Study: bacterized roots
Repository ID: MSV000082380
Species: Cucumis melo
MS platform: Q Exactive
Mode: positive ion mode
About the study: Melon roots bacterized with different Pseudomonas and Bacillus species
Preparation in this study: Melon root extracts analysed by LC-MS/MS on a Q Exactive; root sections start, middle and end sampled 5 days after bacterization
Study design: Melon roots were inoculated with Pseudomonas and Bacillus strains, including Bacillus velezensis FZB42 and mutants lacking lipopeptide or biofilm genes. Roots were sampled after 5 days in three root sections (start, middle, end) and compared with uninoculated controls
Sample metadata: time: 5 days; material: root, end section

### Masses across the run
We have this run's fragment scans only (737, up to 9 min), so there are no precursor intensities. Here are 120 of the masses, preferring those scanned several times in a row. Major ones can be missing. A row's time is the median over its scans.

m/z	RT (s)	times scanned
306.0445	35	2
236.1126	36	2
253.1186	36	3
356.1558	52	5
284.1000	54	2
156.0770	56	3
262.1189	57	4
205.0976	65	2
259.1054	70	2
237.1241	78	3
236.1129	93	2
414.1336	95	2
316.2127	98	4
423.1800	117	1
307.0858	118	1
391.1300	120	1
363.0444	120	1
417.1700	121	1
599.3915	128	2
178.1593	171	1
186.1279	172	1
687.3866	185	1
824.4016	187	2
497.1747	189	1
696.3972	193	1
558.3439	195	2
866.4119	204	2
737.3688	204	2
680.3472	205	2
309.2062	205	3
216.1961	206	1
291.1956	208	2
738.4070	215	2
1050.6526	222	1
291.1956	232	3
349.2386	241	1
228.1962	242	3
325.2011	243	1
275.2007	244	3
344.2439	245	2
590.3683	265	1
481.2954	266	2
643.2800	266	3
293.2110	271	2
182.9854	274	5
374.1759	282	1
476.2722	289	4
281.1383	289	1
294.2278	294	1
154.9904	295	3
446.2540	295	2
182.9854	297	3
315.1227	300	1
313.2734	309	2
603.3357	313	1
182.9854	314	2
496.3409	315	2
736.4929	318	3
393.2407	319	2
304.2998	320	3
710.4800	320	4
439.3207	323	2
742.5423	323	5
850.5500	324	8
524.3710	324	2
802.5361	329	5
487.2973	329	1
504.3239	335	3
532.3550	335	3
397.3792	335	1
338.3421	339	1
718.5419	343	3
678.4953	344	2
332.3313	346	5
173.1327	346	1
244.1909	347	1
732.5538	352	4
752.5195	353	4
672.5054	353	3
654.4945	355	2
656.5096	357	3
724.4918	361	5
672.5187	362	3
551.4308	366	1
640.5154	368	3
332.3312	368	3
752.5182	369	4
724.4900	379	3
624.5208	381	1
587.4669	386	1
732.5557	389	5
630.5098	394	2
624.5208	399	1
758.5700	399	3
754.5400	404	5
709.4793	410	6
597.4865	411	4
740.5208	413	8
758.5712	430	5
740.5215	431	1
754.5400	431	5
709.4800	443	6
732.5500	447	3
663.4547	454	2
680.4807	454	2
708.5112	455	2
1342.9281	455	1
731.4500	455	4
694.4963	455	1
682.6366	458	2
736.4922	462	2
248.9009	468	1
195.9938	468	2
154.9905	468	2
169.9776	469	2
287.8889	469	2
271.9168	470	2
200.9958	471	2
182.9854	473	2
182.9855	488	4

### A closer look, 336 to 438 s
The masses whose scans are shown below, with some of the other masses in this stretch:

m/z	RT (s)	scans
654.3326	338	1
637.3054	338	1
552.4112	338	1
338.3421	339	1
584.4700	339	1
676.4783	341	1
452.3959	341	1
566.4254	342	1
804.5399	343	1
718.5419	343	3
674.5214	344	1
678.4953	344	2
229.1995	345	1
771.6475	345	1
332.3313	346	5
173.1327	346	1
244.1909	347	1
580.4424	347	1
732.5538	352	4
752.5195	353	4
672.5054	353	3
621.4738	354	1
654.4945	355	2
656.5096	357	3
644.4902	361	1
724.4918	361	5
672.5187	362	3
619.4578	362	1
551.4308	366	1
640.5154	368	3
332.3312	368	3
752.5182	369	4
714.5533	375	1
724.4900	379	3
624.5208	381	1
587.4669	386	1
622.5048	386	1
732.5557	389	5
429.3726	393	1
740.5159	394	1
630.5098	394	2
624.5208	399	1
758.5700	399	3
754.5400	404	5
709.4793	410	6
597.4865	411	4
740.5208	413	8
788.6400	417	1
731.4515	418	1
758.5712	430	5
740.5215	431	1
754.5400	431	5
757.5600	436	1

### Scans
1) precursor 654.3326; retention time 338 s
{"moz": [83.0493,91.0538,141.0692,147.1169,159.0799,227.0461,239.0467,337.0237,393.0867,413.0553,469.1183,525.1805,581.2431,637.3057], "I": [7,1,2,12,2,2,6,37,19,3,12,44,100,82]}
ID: Tentatively CC(C)(C)c1ccc(OP2(=O)OCC3(CO2)COP(=O)(Oc2ccc(C(C)(C)C)cc2C(C)(C)C)OC3)c(C(C)(C)C)c1 (C33H50O8P2, [M+NH4]+). Likely class: Organic phosphoric acids and derivatives.
Fragment ions: 637.3057: C33H51O8P2+; 581.2431: C29H43O8P2+; 525.1805: C25H35O8P2+; 469.1183: C21H27O8P2+; 393.0867: C15H23O8P2+; 337.0237: C11H15O8P2+; 239.0467: C11H12O4P+; 147.1169: C11H15+; 83.0493: C5H7O+
Chance of each structure for C33H50O8P2 [M+NH4]+: CC(C)(C)c1ccc(OP2(=O)OCC3(CO2)COP(=O)(Oc2ccc(C(C)(C)C)cc2C(C)(C)C)OC3)c(C(C)(C)C)c1 (66%); none of these (34%)

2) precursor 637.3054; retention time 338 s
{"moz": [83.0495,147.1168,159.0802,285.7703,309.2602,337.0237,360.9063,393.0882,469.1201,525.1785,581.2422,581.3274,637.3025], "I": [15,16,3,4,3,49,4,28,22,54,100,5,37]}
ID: Comes out with scan 1, and the two masses fit one molecule, C33H50O8P2, as [M+NH4]+ there and [M+H]+ here. That would make the ion C33H51O8P2+.
Fragment ions: 637.3025: precursor; 581.2422: C29H43O8P2+; 525.1785: C25H35O8P2+; 393.0882: C15H23O8P2+; 337.0237: C11H15O8P2+; 147.1168: C11H15+; 83.0495: C5H7O+

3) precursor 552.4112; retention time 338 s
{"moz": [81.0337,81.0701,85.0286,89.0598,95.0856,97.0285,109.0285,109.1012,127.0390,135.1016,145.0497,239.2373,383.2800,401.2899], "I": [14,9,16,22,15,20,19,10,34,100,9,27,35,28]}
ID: Fragments with one fitting formula: 145.0497 C6H9O4+, 135.1016 C6H15O3+, 127.0390 C6H7O3+, 109.1012 C8H13+, 109.0285 C6H5O2+, 97.0285 C5H5O2+, 95.0856 C7H11+, 89.0598 C4H9O2+, 85.0286 C4H5O2+, 81.0701 C6H9+, 81.0337 C5H5O+. Possible markers: 89.0598 (polyethylene glycol unit). No confident formula. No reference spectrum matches.

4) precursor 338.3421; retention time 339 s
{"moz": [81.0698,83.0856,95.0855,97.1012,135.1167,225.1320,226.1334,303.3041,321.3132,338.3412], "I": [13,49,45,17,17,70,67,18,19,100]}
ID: Composition C22H44NO+; not identified further. This scan alone may not settle the call.
Fragment ions: 338.3412: precursor; 303.3041: C22H39+; 135.1167: C10H15+; 97.1012: C7H13+; 95.0855: C7H11+; 83.0856: C6H11+; 81.0698: C6H9+

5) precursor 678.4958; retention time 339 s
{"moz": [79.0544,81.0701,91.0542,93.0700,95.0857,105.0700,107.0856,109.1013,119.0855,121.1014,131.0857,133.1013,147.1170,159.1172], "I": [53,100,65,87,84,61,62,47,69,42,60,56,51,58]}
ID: Best ion formula, uncertain: C39H68NO8+.
Fragment ions: 159.1172: C12H15+; 147.1170: C11H15+; 133.1013: C10H13+; 131.0857: C10H11+; 119.0855: C9H11+; 109.1013: C8H13+; 107.0856: C8H11+; 105.0700: C8H9+; 95.0857: C7H11+; 93.0700: C7H9+; 91.0542: C7H7+; 81.0701: C6H9+; 79.0544: C6H7+

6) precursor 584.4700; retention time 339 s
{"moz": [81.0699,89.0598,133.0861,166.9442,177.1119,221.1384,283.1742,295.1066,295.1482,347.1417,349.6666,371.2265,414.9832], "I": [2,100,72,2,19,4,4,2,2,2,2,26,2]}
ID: [M+NH4]+ of C30H62O9; a weak lead is CCCCCCCCCCCCCCOCCOCCOCCOCCOCCOCCOCCOCCO or something close to it.
Fragment ions: 371.2265: C16H35O9+; 283.1742: C12H27O7+; 221.1384: C10H21O5+; 177.1119: C8H17O4+; 133.0861: C6H13O3+; 89.0598: C4H9O2+

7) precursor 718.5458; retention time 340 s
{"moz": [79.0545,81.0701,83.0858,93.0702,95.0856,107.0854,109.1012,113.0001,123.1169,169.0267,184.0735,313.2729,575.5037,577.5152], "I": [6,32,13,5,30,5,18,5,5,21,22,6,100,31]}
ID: Fragments with one fitting formula: 123.1169 C9H15+, 109.1012 C8H13+, 95.0856 C7H11+, 93.0702 C7H9+, 83.0858 C6H11+, 81.0701 C6H9+, 79.0545 C6H7+. No confident formula. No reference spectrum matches.

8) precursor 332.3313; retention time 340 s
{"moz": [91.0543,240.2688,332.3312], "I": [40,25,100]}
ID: [M]+ of C23H42N: Benzyl-dimethyl-tetradecylammonium, CCCCCCCCCCCCCC[N+](C)(C)Cc1ccccc1, or an isomer much like it. Likely class: Benzene and substituted derivatives.
Fragment ions: 332.3312: precursor; 240.2688: C16H34N+; 91.0543: C7H7+

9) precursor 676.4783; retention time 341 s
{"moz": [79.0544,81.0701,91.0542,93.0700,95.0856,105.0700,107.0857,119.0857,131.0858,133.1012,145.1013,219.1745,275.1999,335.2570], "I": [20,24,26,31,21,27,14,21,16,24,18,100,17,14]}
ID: Best ion formula, uncertain: C39H66NO8+.
Fragment ions: 335.2570: C21H35O3+; 275.1999: C18H27O2+; 219.1745: C15H23O+; 145.1013: C11H13+; 133.1012: C10H13+; 131.0858: C10H11+; 119.0857: C9H11+; 107.0857: C8H11+; 105.0700: C8H9+; 95.0856: C7H11+; 93.0700: C7H9+; 91.0542: C7H7+; 81.0701: C6H9+; 79.0544: C6H7+
Chance of each structure for C39H62O8 [M+NH4]+: C=CC=CCCC1OC2CCC3(C)OC4C(O)CC5(C)OC(CCC=C(C)C(C)=CCO)C(C)CC5OC4CC3OC2CCC1(C)O (38%); none of these (62%)

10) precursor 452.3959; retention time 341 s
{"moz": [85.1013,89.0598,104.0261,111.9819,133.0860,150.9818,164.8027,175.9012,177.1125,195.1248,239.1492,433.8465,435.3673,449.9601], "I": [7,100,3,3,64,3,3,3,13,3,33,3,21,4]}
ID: Likely CCCCCCCCCCCCCCOCCOCCOCCOCCOCCO or a close isomer (C24H50O6, [M+NH4]+).
Fragment ions: 435.3673: C24H51O6+; 239.1492: C10H23O6+; 85.1013: C6H13+

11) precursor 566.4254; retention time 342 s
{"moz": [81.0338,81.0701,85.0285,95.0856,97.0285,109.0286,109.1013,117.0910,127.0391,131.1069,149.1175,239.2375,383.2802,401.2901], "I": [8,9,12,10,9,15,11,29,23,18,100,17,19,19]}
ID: Fragments with one fitting formula: 149.1175 C7H17O3+, 131.1069 C7H15O2+, 127.0391 C6H7O3+, 117.0910 C6H13O2+, 109.1013 C8H13+, 109.0286 C6H5O2+, 97.0285 C5H5O2+, 95.0856 C7H11+, 85.0285 C4H5O2+, 81.0701 C6H9+, 81.0338 C5H5O+. Formula candidates: C29H60NO9+, score 0.16. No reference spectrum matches.

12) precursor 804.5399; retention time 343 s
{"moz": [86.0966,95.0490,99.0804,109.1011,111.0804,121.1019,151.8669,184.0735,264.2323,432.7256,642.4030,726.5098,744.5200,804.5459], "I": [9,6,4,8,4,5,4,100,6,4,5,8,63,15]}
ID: Likely formula C42H78NO11P ([M+H]+, ion C42H79NO11P+).
Fragment ions: 804.5459: precursor; 744.5200: C40H75NO9P+; 726.5098: C40H73NO8P+; 264.2323: C17H30NO+; 184.0735: C5H15NO4P+; 109.1011: C8H13+; 99.0804: C6H11O+; 95.0490: C6H7O+; 86.0966: C5H12N+

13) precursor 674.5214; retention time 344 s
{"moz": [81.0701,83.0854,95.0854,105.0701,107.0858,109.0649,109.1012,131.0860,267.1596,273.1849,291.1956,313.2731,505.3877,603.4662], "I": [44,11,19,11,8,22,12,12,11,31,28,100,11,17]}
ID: Best ion formula, uncertain: C37H72NO9+.
Fragment ions: 313.2731: C19H37O3+; 291.1956: C18H27O3+; 273.1849: C18H25O2+; 267.1596: C15H23O4+; 131.0860: C10H11+; 109.1012: C8H13+; 109.0649: C7H9O+; 107.0858: C8H11+; 105.0701: C8H9+; 95.0854: C7H11+; 83.0854: C6H11+; 81.0701: C6H9+

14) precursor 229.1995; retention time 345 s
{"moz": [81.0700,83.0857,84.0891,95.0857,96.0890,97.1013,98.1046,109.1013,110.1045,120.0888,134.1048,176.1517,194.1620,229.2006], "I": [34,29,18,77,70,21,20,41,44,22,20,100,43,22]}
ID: Composition C13H26NO2+; not identified further. What was isolated is the M+1 isotope of that ion.

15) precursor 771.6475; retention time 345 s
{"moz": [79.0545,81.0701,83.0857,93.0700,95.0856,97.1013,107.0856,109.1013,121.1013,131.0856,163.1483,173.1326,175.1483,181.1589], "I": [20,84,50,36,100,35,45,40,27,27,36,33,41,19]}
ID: Fragments with one fitting formula: 173.1326 C13H17+, 163.1483 C12H19+, 131.0856 C10H11+, 109.1013 C8H13+, 107.0856 C8H11+, 97.1013 C7H13+, 95.0856 C7H11+, 93.0700 C7H9+, 83.0857 C6H11+, 81.0701 C6H9+, 79.0545 C6H7+. No confident formula. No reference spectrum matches.

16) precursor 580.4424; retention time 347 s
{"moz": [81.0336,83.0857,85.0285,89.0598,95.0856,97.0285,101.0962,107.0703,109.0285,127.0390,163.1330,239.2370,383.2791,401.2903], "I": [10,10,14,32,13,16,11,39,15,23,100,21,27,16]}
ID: Formula candidates: C30H62NO9+, score 0.57. Top candidate: [M+NH4]+ of C30H58O9. If C30H62NO9+: fragments: 239.2370 C16H31O+, 163.1330 C8H19O3+, 127.0390 C6H7O3+, 109.0285 C6H5O2+, 107.0703 C4H11O3+, 101.0962 C6H13O+, 97.0285 C5H5O2+, 95.0856 C7H11+, 89.0598 C4H9O2+, 85.0285 C4H5O2+, 83.0857 C6H11+, 81.0336 C5H5O+. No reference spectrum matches.

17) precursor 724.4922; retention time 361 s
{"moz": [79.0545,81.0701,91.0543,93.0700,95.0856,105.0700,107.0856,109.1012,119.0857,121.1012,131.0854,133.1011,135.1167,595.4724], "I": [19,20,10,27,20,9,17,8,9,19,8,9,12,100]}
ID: Best ion formula, uncertain: C40H71NO8P+.
Fragment ions: 135.1167: C10H15+; 133.1011: C10H13+; 131.0854: C10H11+; 119.0857: C9H11+; 109.1012: C8H13+; 107.0856: C8H11+; 105.0700: C8H9+; 95.0856: C7H11+; 93.0700: C7H9+; 91.0543: C7H7+; 81.0701: C6H9+; 79.0545: C6H7+

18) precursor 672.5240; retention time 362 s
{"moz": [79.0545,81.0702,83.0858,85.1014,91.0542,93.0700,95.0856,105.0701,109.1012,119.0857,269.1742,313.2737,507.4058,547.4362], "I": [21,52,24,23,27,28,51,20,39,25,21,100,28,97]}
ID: Best ion formula, uncertain: C34H74NO11+. This spectrum alone may not be enough to confirm it.
Fragment ions: 313.2737: C19H37O3+; 269.1742: C15H25O4+; 119.0857: C9H11+; 109.1012: C8H13+; 105.0701: C8H9+; 95.0856: C7H11+; 93.0700: C7H9+; 91.0542: C7H7+; 85.1014: C6H13+; 83.0858: C6H11+; 81.0702: C6H9+; 79.0545: C6H7+

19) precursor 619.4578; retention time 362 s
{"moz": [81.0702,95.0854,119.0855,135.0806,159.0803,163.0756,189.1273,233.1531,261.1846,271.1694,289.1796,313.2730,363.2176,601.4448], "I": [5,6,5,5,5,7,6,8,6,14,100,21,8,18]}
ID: Best ion formula, uncertain: C37H63O7+.
Fragment ions: 601.4448: C37H61O6+; 363.2176: C21H31O5+; 313.2730: C19H37O3+; 289.1796: C18H25O3+; 271.1694: C18H23O2+; 261.1846: C17H25O2+; 233.1531: C15H21O2+; 189.1273: C13H17O+; 163.0756: C10H11O2+; 159.0803: C11H11O+; 135.0806: C9H11O+; 119.0855: C9H11+; 95.0854: C7H11+; 81.0702: C6H9+

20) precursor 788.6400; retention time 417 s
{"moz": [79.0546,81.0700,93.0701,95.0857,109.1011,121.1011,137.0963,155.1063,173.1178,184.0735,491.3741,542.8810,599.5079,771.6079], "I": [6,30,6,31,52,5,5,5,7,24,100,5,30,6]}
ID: Likely formula C48H82O7 ([M+NH4]+, ion C48H86NO7+). Likely class: Glycerolipids.
Fragment ions: 491.3741: C30H51O5+; 173.1178: C9H17O3+; 155.1063: C9H15O2+; 137.0963: C9H13O+; 109.1011: C8H13+; 95.0857: C7H11+; 93.0701: C7H9+; 81.0700: C6H9+; 79.0546: C6H7+

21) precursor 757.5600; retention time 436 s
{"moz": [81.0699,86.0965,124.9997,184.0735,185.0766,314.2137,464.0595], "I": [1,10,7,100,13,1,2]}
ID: [M+H]+ of C42H78NO8P; a weak lead is PE-NMe(16:0/20:3(8Z,11Z,14Z)), CCCCCC=CCC=CCC=CCCCCCCC(=O)OC(COC(=O)CCCCCCCCCCCCCCC)COP(=O)(O)OCCNC or something close to it. Likely class: Glycerophospholipids. What was isolated is the M+1 isotope of that ion.

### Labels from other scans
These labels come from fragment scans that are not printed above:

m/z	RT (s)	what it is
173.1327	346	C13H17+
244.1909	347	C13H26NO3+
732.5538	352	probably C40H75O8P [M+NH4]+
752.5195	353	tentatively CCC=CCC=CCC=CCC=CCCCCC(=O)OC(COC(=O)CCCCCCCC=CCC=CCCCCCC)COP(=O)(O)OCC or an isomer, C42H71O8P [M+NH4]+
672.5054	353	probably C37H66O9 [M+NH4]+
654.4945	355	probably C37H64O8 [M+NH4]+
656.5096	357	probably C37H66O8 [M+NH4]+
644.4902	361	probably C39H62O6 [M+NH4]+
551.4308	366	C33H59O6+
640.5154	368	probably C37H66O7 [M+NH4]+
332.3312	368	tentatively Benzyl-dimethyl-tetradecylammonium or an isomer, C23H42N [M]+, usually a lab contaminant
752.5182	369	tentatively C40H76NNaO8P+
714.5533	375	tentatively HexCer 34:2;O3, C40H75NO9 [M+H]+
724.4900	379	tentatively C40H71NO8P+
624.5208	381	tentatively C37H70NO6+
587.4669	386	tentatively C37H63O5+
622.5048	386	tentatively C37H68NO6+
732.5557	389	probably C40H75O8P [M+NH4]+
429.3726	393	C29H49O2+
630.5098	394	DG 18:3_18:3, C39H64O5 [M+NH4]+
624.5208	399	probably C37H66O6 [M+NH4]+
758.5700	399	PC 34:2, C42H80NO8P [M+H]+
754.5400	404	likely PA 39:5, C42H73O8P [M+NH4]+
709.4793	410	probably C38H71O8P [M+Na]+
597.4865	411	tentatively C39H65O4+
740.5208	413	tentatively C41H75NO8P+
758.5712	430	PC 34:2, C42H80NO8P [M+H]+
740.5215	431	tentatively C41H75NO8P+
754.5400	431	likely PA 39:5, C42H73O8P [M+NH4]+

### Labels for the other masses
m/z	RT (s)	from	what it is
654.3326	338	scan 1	tentatively CC(C)(C)c1ccc(OP2(=O)OCC3(CO2)COP(=O)(Oc2ccc(C(C)(C)C)cc2C(C)(C)C)OC3)c(C(C)(C)C)c1, C33H50O8P2 [M+NH4]+, usually a lab contaminant
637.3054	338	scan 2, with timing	probably [M+H]+ of the molecule that gives 654.3326 (C33H50O8P2), usually a lab contaminant
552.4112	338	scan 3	unknown
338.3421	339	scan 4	probably C22H44NO+
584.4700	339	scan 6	tentatively CCCCCCCCCCCCCCOCCOCCOCCOCCOCCOCCOCCOCCO or an isomer, C30H62O9 [M+NH4]+, usually a lab contaminant
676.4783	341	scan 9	tentatively C39H66NO8+
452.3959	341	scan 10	likely CCCCCCCCCCCCCCOCCOCCOCCOCCOCCO or an isomer, C24H50O6 [M+NH4]+, usually a lab contaminant
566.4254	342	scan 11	unknown
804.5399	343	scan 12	probably C42H78NO11P [M+H]+
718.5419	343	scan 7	unknown
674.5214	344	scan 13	tentatively C37H72NO9+
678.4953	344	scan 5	tentatively C39H68NO8+
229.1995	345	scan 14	perhaps an isotope peak of C13H26NO2+
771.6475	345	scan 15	unknown
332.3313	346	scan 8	Benzyl-dimethyl-tetradecylammonium or an isomer, C23H42N [M]+, usually a lab contaminant
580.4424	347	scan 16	unknown
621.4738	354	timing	probably [M+H-H2O]+ of the molecule that gives 656.5096 (C37H66O8)
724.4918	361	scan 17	tentatively C40H71NO8P+
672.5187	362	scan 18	tentatively C34H74NO11+
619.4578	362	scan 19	tentatively C37H63O7+
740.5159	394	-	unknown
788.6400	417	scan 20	probably C48H82O7 [M+NH4]+
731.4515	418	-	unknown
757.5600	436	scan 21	perhaps an isotope peak of C42H79NO8P+

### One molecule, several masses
- At 338 s, 2 masses probably come from one molecule, tentatively CC(C)(C)c1ccc(OP2(=O)OCC3(CO2)COP(=O)(Oc2ccc(C(C)(C)C)cc2C(C)(C)C)OC3)c(C(C)(C)C)c1 (C33H50O8P2), usually a lab contaminant: 654.3326 [M+NH4]+ and 637.3054 [M+H]+.
- At 357 s, 2 masses probably come from one molecule, C37H66O8: 656.5096 [M+NH4]+ and 621.4738 [M+H-H2O]+.